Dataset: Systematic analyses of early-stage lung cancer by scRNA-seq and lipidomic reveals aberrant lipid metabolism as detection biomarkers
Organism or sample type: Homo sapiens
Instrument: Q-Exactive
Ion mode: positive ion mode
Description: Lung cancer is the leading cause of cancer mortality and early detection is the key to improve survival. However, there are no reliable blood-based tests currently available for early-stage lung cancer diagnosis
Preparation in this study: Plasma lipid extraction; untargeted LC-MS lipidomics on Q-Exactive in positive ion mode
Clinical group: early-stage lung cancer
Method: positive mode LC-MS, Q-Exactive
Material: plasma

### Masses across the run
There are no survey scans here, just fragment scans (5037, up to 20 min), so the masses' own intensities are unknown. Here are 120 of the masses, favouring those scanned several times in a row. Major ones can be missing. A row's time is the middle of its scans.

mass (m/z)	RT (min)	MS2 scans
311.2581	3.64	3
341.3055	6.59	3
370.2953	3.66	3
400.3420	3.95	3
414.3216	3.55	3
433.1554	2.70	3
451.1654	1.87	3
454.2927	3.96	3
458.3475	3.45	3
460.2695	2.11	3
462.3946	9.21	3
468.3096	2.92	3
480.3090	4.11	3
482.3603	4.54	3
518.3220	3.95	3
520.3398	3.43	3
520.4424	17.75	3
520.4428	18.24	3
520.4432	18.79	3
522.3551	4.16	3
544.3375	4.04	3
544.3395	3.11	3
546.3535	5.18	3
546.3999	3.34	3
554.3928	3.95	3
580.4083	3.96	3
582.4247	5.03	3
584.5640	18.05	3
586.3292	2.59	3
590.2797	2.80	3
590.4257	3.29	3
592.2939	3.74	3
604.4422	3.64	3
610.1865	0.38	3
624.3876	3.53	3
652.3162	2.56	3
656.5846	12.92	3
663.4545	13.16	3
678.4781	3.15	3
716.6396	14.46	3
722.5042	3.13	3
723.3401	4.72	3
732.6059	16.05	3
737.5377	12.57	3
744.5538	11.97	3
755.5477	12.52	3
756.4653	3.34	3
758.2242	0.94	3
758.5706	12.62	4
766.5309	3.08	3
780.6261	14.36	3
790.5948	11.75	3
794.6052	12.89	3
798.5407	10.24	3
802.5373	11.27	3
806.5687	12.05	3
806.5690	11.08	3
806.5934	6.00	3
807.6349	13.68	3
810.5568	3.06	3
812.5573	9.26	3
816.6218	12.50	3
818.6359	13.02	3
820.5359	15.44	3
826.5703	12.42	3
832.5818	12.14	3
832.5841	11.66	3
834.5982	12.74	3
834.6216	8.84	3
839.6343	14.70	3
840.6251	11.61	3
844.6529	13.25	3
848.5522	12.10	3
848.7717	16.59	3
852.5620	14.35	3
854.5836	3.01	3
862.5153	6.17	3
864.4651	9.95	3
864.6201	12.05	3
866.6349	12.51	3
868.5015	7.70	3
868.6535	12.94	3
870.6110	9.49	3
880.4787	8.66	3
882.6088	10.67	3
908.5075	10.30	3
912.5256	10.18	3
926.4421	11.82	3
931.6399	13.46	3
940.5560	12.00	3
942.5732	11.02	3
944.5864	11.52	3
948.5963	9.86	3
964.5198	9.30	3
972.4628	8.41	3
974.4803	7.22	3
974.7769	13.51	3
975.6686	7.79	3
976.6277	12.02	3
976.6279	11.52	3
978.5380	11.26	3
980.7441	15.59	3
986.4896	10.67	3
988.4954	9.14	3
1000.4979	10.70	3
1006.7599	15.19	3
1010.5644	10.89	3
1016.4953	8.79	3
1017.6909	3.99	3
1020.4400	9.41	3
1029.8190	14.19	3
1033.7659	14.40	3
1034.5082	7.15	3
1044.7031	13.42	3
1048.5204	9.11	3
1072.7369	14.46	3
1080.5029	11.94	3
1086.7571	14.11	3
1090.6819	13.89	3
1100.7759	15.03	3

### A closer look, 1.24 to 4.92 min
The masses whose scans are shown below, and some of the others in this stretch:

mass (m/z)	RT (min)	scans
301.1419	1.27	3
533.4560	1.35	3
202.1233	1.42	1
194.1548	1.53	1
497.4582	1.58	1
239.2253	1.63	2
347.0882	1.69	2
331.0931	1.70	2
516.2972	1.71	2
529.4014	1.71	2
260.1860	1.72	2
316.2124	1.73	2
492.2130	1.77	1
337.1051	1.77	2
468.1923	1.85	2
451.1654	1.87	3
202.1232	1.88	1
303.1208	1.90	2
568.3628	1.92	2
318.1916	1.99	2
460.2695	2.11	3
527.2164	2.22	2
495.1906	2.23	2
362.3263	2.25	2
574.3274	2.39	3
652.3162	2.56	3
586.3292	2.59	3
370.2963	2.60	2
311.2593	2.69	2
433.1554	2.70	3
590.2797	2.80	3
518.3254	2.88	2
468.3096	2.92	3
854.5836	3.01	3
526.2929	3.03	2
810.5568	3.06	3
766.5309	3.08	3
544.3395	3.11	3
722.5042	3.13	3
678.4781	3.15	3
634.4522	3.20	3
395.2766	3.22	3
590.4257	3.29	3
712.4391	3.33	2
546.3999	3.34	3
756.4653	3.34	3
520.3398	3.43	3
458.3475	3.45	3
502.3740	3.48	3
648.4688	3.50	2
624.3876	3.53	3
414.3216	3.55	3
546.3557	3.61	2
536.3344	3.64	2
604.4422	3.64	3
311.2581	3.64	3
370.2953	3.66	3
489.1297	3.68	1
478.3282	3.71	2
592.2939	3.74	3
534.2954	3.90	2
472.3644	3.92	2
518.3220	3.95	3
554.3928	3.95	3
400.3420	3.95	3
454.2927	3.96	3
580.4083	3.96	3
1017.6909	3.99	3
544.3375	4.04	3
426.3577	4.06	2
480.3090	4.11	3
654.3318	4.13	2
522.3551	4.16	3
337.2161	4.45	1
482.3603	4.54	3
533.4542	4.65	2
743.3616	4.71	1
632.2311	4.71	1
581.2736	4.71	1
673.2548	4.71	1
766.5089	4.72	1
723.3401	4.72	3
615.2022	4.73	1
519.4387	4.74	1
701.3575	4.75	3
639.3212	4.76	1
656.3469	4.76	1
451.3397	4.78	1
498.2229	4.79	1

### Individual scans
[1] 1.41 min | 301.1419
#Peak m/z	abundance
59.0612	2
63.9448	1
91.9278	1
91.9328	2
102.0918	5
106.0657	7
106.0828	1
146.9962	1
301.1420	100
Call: By mass alone: 106.0657 C7H8N+, 59.0612 C2H7N2+.

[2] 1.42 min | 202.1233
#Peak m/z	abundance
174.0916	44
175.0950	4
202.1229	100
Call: Tentatively 6-ethoxy-2,4-dimethylquinoline, CCOc1ccc2nc(C)cc(C)c2c1 (C13H15NO, [M+H]+).
Assigned peaks: m/z 174.0916 C11H12NO+ (C2H4 lost); m/z 202.1229 C13H16NO+ (precursor)
Structure candidates for C13H15NO [M+H]+, most likely first: 6-ethoxy-2,4-dimethylquinoline, CCOc1ccc2nc(C)cc(C)c2c1 0.66; none of these 0.34

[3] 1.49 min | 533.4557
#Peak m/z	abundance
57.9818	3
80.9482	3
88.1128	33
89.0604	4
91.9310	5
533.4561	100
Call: Composition C32H62NaO4+; not identified further. Another ion of the same compound would help confirm this.

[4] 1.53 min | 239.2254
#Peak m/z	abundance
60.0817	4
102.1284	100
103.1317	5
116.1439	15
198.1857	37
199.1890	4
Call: By mass alone: 116.1439 C7H18N+, 102.1284 C6H16N+.

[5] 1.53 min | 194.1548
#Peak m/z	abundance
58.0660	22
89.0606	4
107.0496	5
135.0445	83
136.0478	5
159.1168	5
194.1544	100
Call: Ion C12H20NO+, likely [M+H]+ of C12H19NO; structure open.

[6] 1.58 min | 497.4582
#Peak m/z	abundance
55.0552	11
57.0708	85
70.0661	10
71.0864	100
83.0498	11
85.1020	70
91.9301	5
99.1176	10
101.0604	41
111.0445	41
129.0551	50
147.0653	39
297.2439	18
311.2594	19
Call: By mass alone: 99.1176 C7H15+, 85.1020 C6H13+, 71.0864 C5H11+, 70.0661 C4H8N+, 57.0708 C4H9+, 55.0552 C4H7+.

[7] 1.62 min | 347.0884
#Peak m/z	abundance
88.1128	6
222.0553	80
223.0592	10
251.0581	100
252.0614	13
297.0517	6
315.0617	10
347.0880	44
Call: [M+H]+ of C16H14N2O7; a weak lead is COC(=O)c1c(C)nc(CO)c(C(=O)O)c1-c1ccccc1[N+](=O)[O-] or something close to it. Class: Benzene and substituted derivatives.
Assigned peaks: m/z 222.0553 C14H8NO2+ (C2H7NO5 lost); m/z 251.0581 C12H11O6+ (C4H4N2O lost); m/z 297.0517 C15H9N2O5+; m/z 315.0617 C15H11N2O6+ (CH4O lost); m/z 347.0880 C16H15N2O7+ (precursor)
Structure candidates for C16H14N2O7 [M+H]+, most likely first: COC(=O)c1c(C)nc(CO)c(C(=O)O)c1-c1ccccc1[N+](=O)[O-] 0.35; COC(=O)c1c(C)nc(CO)c(C(=O)O)c1-c1cccc([N+](=O)[O-])c1 (in silico) 0.04; none of these 0.61

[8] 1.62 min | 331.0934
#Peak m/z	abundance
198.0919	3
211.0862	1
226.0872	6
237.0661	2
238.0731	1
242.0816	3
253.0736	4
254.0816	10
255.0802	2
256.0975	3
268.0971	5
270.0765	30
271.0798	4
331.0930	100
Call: [M+H]+ of C16H14N2O6, probably COC(=O)c1c(C)nc(C)c(C(=O)O)c1-c1ccccc1[N+](=O)[O-].
Assigned peaks: m/z 198.0919 C13H12NO+ (C3H3NO5 lost); m/z 226.0872 C14H12NO2+ (C2H3NO4 lost); m/z 237.0661 C14H9N2O2+ (C2H6O4 lost); m/z 238.0731 C11H12NO5+ (C5H3NO lost); m/z 242.0816 C14H12NO3+ (C2H3NO3 lost); m/z 253.0736 C12H13O6+ (C4H2N2 lost); m/z 254.0816 C15H12NO3+ (CH3NO3 lost); m/z 256.0975 C15H14NO3+ (CHNO3 lost); m/z 270.0765 C15H12NO4+ (CH3NO2 lost); m/z 331.0930 C16H15N2O6+ (precursor)
Structure candidates for C16H14N2O6 [M+H]+, most likely first: COC(=O)c1c(C)nc(C)c(C(=O)O)c1-c1ccccc1[N+](=O)[O-] 0.73; none of these 0.27

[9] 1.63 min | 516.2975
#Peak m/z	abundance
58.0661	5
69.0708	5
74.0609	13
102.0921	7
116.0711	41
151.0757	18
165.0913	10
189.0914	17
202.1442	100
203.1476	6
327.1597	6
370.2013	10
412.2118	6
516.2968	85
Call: [M]+ of C29H42NO7, probably COc1ccc(CC2c3cc(OC)c(OC)cc3CC[N+]2(C)CCC(=O)OCCCCCO)cc1OC. Class: Isoquinolines and derivatives.
Assigned peaks: m/z 58.0661 C3H8N+; m/z 69.0708 C5H9+; m/z 74.0609 C3H8NO+; m/z 102.0921 C5H12NO+; m/z 116.0711 C5H10NO2+; m/z 151.0757 C9H11O2+; m/z 165.0913 C10H13O2+; m/z 189.0914 C12H13O2+; m/z 202.1442 C10H20NO3+; m/z 327.1597 C20H23O4+ (C9H19NO3 lost); m/z 412.2118 C24H30NO5+ (C5H12O2 lost); m/z 516.2968 C29H42NO7+ (precursor)
Structure candidates for C29H42NO7 [M]+, most likely first: COc1ccc(CC2c3cc(OC)c(OC)cc3CC[N+]2(C)CCC(=O)OCCCCCO)cc1OC 0.76; none of these 0.24

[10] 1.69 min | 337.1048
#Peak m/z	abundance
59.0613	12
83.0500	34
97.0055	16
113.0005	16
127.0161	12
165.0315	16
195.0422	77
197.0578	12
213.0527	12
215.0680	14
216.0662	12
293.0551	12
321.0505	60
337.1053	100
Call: Ion C15H22KO6+, likely [M+K]+ of C15H22O6; structure open. Another ion of the same compound would help confirm this.
Assigned peaks: m/z 83.0500 C5H7O+; m/z 97.0055 C3H6KO+; m/z 113.0005 C3H6KO2+; m/z 127.0161 C4H8KO2+; m/z 165.0315 C7H10KO2+ (C8H12O4 lost); m/z 195.0422 C8H12KO3+ (C7H10O3 lost); m/z 197.0578 C8H14KO3+ (C7H8O3 lost); m/z 213.0527 C8H14KO4+ (C7H8O2 lost); m/z 215.0680 C8H16KO4+ (C7H6O2 lost); m/z 337.1053 C15H22KO6+ (precursor)

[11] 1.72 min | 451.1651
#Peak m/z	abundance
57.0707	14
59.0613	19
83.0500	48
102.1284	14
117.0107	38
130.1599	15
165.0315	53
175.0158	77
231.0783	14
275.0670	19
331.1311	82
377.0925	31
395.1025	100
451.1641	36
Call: Ion formula probably C19H33O8P2+.
Assigned peaks: m/z 57.0707 C4H9+; m/z 83.0500 C5H7O+; m/z 165.0315 C5H10O4P+; m/z 175.0158 C6H8O4P+; m/z 231.0783 C10H16O4P+; m/z 377.0925 C15H23O7P2+ (C4H10O lost); m/z 395.1025 C15H25O8P2+ (C4H8 lost); m/z 451.1641 C19H33O8P2+ (precursor)

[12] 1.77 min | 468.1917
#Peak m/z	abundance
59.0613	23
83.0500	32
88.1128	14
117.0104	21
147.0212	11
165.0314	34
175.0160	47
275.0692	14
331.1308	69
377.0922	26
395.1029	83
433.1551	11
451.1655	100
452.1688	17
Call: Losses from the precursor: NH3 to 451.1655, H2O + NH3 to 433.1551. By mass alone: 88.1128 C5H14N+, 59.0613 C2H7N2+. Tentative formulas, best first: C23H27ClN7O2+ 0.25.

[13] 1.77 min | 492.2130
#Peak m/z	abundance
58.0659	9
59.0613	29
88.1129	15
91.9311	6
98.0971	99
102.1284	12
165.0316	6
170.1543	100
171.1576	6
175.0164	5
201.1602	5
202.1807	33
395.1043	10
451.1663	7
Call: By mass alone: 102.1284 C6H16N+, 98.0971 C6H12N+, 88.1129 C5H14N+, 59.0613 C2H7N2+, 58.0659 C3H8N+. Tentative formulas, best first: C27H30N3O6+ 0.08.

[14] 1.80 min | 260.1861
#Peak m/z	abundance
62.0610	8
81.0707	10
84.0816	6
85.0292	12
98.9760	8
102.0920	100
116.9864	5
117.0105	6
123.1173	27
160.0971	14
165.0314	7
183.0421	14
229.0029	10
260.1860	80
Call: Ion formula probably C13H26NO4+.
Assigned peaks: m/z 62.0610 C2H8NO+ (C11H18O3 lost); m/z 81.0707 C6H9+ (C7H17NO4 lost); m/z 84.0816 C5H10N+ (C8H16O4 lost); m/z 85.0292 C4H5O2+ (C9H21NO2 lost); m/z 102.0920 C5H12NO+ (C8H14O3 lost); m/z 123.1173 C9H15+ (C4H11NO4 lost); m/z 160.0971 C7H14NO3+ (C6H12O lost); m/z 260.1860 C13H26NO4+ (precursor)

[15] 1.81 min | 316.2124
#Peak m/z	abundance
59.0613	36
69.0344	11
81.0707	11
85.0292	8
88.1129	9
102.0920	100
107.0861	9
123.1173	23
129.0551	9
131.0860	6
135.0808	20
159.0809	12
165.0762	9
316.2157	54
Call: Ion formula probably C16H30NO5+. A better scan would help confirm this.
Assigned peaks: m/z 69.0344 C4H5O+; m/z 81.0707 C6H9+; m/z 85.0292 C4H5O2+; m/z 88.1129 C5H14N+; m/z 102.0920 C5H12NO+; m/z 107.0861 C8H11+; m/z 123.1173 C9H15+ (C7H15NO5 lost); m/z 129.0551 C6H9O3+ (C10H21NO2 lost); m/z 131.0860 C10H11+; m/z 135.0808 C9H11O+; m/z 159.0809 C11H11O+; m/z 165.0762 C6H13O5+ (C10H17N lost); m/z 316.2157 C16H30NO5+ (precursor)

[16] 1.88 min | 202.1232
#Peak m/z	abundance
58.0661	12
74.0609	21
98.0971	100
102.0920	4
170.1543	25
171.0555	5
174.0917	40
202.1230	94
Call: Ion formula probably C13H16NO+. A better scan would help confirm this.
Assigned peaks: m/z 58.0661 C3H8N+ (C10H8O lost); m/z 74.0609 C3H8NO+ (C10H8 lost); m/z 98.0971 C6H12N+ (C7H4O lost); m/z 102.0920 C5H12NO+ (C8H4 lost); m/z 174.0917 C11H12NO+ (C2H4 lost); m/z 202.1230 C13H16NO+ (precursor)
Structure candidates for C13H15NO [M+H]+, most likely first: 6-ethoxy-2,4-dimethylquinoline, CCOc1ccc2nc(C)cc(C)c2c1 0.24; none of these 0.76

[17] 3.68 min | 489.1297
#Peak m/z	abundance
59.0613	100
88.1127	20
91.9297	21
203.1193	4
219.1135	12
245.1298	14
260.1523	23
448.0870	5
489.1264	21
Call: Tentatively C=CCN(CC=C)c1cc(NC(C)=O)c(N=Nc2c(Cl)cc([N+](=O)[O-])cc2[N+](=O)[O-])cc1OC (C21H21ClN6O6, [M+H]+).
Assigned peaks: m/z 59.0613 C2H7N2+; m/z 88.1127 C5H14N+; m/z 203.1193 C12H15N2O+; m/z 489.1264 C21H22ClN6O6+ (precursor)
Structure candidates for C21H21ClN6O6 [M+H]+, most likely first: C=CCN(CC=C)c1cc(NC(C)=O)c(N=Nc2c(Cl)cc([N+](=O)[O-])cc2[N+](=O)[O-])cc1OC 0.59; none of these 0.41

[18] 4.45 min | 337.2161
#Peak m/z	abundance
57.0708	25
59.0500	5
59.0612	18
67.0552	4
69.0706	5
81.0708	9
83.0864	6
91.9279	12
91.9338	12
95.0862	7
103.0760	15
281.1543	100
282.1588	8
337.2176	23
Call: Ion formula probably C23H29O2+.
Assigned peaks: m/z 57.0708 C4H9+; m/z 59.0500 C3H7O+; m/z 67.0552 C5H7+; m/z 69.0706 C5H9+; m/z 81.0708 C6H9+; m/z 83.0864 C6H11+; m/z 95.0862 C7H11+; m/z 103.0760 C5H11O2+; m/z 281.1543 C19H21O2+ (C4H8 lost); m/z 337.2176 C23H29O2+ (precursor)

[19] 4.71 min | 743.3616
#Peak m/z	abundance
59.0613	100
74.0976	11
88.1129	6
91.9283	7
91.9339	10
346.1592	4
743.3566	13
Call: By mass alone: 88.1129 C5H14N+, 74.0976 C4H12N+, 59.0613 C2H7N2+.

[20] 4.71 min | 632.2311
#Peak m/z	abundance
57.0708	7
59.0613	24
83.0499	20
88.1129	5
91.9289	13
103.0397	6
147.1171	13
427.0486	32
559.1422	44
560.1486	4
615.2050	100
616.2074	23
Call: Losses from the precursor: NH3 to 615.2050. By mass alone: 147.1171 C11H15+, 103.0397 C4H7O3+, 88.1129 C5H14N+, 59.0613 C2H7N2+, 57.0708 C4H9+.

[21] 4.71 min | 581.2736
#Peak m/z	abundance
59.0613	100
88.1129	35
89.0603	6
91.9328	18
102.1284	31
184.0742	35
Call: By mass alone: 102.1284 C6H16N+, 89.0603 C4H9O2+, 88.1129 C5H14N+, 59.0613 C2H7N2+.

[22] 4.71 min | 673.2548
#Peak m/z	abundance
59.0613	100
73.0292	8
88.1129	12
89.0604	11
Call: Ion formula probably C34H41O14+. This spectrum alone may not be enough to confirm it. Much of the strong signal is not assigned to this ion.

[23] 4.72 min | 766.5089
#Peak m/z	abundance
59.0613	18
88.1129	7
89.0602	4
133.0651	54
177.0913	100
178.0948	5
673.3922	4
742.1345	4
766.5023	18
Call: By mass alone: 88.1129 C5H14N+, 59.0613 C2H7N2+.

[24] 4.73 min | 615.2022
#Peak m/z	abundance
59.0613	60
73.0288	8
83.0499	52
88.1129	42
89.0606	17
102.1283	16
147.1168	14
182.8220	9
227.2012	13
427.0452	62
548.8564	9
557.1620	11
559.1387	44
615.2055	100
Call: By mass alone: 102.1283 C6H16N+, 89.0606 C4H9O2+, 88.1129 C5H14N+, 73.0288 C3H5O2+, 59.0613 C2H7N2+. Often a marker: 89.0606 (polyethylene glycol unit); isomers are possible.

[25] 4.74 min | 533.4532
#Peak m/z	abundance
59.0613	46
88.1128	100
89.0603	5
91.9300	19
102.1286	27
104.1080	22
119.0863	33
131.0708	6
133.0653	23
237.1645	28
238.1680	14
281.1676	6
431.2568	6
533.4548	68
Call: Composition C32H62NaO4+; not identified further. Another ion of the same compound would help confirm this. Much of the strong signal is not assigned to this ion.

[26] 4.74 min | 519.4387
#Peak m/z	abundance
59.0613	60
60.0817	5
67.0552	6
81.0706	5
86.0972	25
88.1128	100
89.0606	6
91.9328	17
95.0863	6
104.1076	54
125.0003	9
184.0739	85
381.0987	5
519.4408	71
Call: By mass alone: 104.1076 C5H14NO+, 95.0863 C7H11+, 89.0606 C4H9O2+, 88.1128 C5H14N+, 86.0972 C5H12N+, 81.0706 C6H9+, 67.0552 C5H7+, 60.0817 C3H10N+, 59.0613 C2H7N2+. Often a marker: 104.1076 (choline); isomers are possible.

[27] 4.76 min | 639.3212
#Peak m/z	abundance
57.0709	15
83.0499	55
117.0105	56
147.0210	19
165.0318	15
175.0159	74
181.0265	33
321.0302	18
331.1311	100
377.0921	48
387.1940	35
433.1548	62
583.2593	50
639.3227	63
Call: Losses from the precursor: C4H8 to 583.2593. By mass alone: 57.0709 C4H9+.

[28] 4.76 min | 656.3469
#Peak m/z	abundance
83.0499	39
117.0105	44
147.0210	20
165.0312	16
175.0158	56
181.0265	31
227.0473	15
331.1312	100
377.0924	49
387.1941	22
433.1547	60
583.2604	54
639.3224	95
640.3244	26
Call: Losses from the precursor: NH3 to 639.3224.

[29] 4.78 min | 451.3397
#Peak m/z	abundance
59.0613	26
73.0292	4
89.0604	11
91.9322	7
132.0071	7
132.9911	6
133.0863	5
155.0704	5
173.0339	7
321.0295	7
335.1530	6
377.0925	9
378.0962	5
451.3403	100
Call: By mass alone: 89.0604 C4H9O2+, 73.0292 C3H5O2+, 59.0613 C2H7N2+. Often a marker: 89.0604 (polyethylene glycol unit); isomers are possible.

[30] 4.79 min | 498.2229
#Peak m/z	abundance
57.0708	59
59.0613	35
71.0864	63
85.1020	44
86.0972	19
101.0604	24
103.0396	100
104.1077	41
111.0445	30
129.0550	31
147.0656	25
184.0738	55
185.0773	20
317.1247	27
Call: By mass alone: 104.1077 C5H14NO+, 103.0396 C4H7O3+, 86.0972 C5H12N+, 85.1020 C6H13+, 71.0864 C5H11+, 59.0613 C2H7N2+, 57.0708 C4H9+. Often a marker: 104.1077 (choline); isomers are possible.

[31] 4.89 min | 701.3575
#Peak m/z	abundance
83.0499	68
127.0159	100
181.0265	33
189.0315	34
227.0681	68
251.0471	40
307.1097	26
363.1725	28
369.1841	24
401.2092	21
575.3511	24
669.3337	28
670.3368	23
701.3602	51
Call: Ion C35H59O10P2+, likely [M+H]+ of C35H58O10P2; structure open.
Assigned peaks: m/z 83.0499 C5H7O+; m/z 127.0159 C2H8O4P+; m/z 181.0265 C5H10O5P+; m/z 189.0315 C7H10O4P+; m/z 227.0681 C7H16O6P+; m/z 369.1841 C19H30O5P+; m/z 401.2092 C20H34O6P+; m/z 669.3337 C34H55O9P2+ (CH4O lost); m/z 701.3602 C35H59O10P2+ (precursor)
Structure candidates for C35H58O10P2 [M+H]+, most likely first: COP(=O)(OC)OCC(CO)(CO)COP(=O)(Oc1ccc(C(C)(C)C)cc1C(C)(C)C)Oc1ccc(C(C)(C)C)cc1C(C)(C)C (in silico) 0.20; none of these 0.80

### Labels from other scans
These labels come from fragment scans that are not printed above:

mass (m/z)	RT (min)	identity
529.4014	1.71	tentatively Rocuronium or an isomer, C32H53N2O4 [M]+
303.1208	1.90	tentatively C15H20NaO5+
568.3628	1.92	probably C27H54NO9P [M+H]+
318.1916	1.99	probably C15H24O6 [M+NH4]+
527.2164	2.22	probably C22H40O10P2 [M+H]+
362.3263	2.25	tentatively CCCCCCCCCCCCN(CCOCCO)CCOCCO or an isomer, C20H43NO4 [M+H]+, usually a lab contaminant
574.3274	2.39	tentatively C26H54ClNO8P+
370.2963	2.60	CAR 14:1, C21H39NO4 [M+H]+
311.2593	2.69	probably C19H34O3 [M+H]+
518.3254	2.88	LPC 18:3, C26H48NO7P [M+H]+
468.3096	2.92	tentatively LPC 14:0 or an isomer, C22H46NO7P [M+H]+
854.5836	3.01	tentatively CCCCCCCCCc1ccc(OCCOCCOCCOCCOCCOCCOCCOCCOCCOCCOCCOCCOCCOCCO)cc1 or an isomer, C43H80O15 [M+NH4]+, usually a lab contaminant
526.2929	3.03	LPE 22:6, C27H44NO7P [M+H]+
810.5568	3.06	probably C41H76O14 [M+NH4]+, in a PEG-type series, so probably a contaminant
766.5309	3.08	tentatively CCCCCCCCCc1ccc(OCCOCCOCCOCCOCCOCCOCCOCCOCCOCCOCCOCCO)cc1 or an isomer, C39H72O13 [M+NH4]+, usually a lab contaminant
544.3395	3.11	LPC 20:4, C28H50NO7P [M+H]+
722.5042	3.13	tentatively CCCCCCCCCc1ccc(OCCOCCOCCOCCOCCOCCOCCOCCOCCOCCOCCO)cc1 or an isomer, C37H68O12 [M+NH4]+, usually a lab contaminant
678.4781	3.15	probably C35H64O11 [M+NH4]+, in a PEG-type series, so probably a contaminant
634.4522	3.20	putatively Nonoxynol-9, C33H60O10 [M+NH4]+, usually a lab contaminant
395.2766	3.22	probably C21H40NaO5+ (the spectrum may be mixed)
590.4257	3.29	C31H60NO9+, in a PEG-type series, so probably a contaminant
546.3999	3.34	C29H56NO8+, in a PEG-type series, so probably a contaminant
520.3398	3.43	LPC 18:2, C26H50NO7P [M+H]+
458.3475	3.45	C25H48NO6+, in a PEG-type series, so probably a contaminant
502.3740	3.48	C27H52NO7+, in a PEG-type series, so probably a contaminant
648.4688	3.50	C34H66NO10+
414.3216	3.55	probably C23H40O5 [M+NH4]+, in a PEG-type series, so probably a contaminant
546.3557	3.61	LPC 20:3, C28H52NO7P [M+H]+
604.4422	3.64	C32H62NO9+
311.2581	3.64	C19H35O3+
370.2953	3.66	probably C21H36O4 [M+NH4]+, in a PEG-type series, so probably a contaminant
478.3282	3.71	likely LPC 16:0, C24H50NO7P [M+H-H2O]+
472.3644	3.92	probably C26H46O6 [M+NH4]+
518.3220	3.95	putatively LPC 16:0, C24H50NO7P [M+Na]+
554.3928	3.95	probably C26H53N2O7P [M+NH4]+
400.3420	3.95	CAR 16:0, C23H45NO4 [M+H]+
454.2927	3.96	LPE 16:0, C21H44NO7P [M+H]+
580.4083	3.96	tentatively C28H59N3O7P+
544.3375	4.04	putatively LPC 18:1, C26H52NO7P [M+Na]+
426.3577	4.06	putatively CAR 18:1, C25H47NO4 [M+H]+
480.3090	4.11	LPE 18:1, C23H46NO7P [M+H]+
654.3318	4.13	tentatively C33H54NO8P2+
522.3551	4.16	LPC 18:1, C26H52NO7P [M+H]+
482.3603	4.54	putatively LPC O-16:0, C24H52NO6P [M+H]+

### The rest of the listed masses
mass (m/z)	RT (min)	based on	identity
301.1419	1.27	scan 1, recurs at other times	unknown (perhaps background, or a peak's tail)
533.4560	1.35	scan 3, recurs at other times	probably C32H62NaO4+ (perhaps background, or a peak's tail)
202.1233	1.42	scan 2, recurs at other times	tentatively 6-ethoxy-2,4-dimethylquinoline, C13H15NO [M+H]+ (perhaps background, or a peak's tail)
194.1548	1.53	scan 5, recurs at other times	probably C12H19NO [M+H]+ (perhaps background, or a peak's tail)
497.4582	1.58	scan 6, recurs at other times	unknown (perhaps background, or a peak's tail)
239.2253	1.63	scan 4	unknown
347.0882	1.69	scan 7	tentatively COC(=O)c1c(C)nc(CO)c(C(=O)O)c1-c1ccccc1[N+](=O)[O-] or an isomer, C16H14N2O7 [M+H]+
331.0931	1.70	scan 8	likely COC(=O)c1c(C)nc(C)c(C(=O)O)c1-c1ccccc1[N+](=O)[O-], C16H14N2O6 [M+H]+
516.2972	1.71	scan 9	likely COc1ccc(CC2c3cc(OC)c(OC)cc3CC[N+]2(C)CCC(=O)OCCCCCO)cc1OC, C29H42NO7 [M]+
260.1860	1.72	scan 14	tentatively C13H26NO4+
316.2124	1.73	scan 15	tentatively C16H30NO5+
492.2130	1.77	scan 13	unknown
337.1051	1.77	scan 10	probably C15H22O6 [M+K]+
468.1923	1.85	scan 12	unknown
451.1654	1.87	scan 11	tentatively C19H33O8P2+
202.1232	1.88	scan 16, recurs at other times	tentatively C13H16NO+ (perhaps background, or a peak's tail)
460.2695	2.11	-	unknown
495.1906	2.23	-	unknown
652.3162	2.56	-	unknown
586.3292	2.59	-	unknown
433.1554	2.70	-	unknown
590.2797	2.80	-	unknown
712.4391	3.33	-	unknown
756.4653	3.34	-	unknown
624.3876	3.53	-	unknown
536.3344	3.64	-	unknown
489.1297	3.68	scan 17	tentatively C=CCN(CC=C)c1cc(NC(C)=O)c(N=Nc2c(Cl)cc([N+](=O)[O-])cc2[N+](=O)[O-])cc1OC, C21H21ClN6O6 [M+H]+, usually a lab contaminant
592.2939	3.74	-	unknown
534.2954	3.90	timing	probably [M+K]+ of the molecule that gives 518.3220 (putatively LPC 16:0)
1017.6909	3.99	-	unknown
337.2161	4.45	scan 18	tentatively C23H29O2+
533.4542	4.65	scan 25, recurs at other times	probably C32H62NaO4+ (the spectrum may be mixed) (perhaps background, or a peak's tail)
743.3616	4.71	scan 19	unknown
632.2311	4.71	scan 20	unknown
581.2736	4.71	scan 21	unknown
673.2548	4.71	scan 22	tentatively C34H41O14+ (the spectrum may be mixed)
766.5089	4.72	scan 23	unknown
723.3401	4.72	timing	probably [M+Na]+ of the molecule that gives 701.3575 (C35H58O10P2)
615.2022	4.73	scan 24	unknown
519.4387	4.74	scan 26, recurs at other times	unknown (perhaps background, or a peak's tail)
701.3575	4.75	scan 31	probably C35H58O10P2 [M+H]+
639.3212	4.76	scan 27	unknown
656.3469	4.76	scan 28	unknown
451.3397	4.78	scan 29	unknown
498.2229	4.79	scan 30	unknown

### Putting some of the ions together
- At 3.95 min, 2 masses probably come from one molecule, putatively LPC 16:0 (C24H50NO7P): 518.3220 [M+Na]+ and 534.2954 [M+K]+.
- At 4.75 min, 2 masses probably come from one molecule, C35H58O10P2: 701.3575 [M+H]+ and 723.3401 [M+Na]+.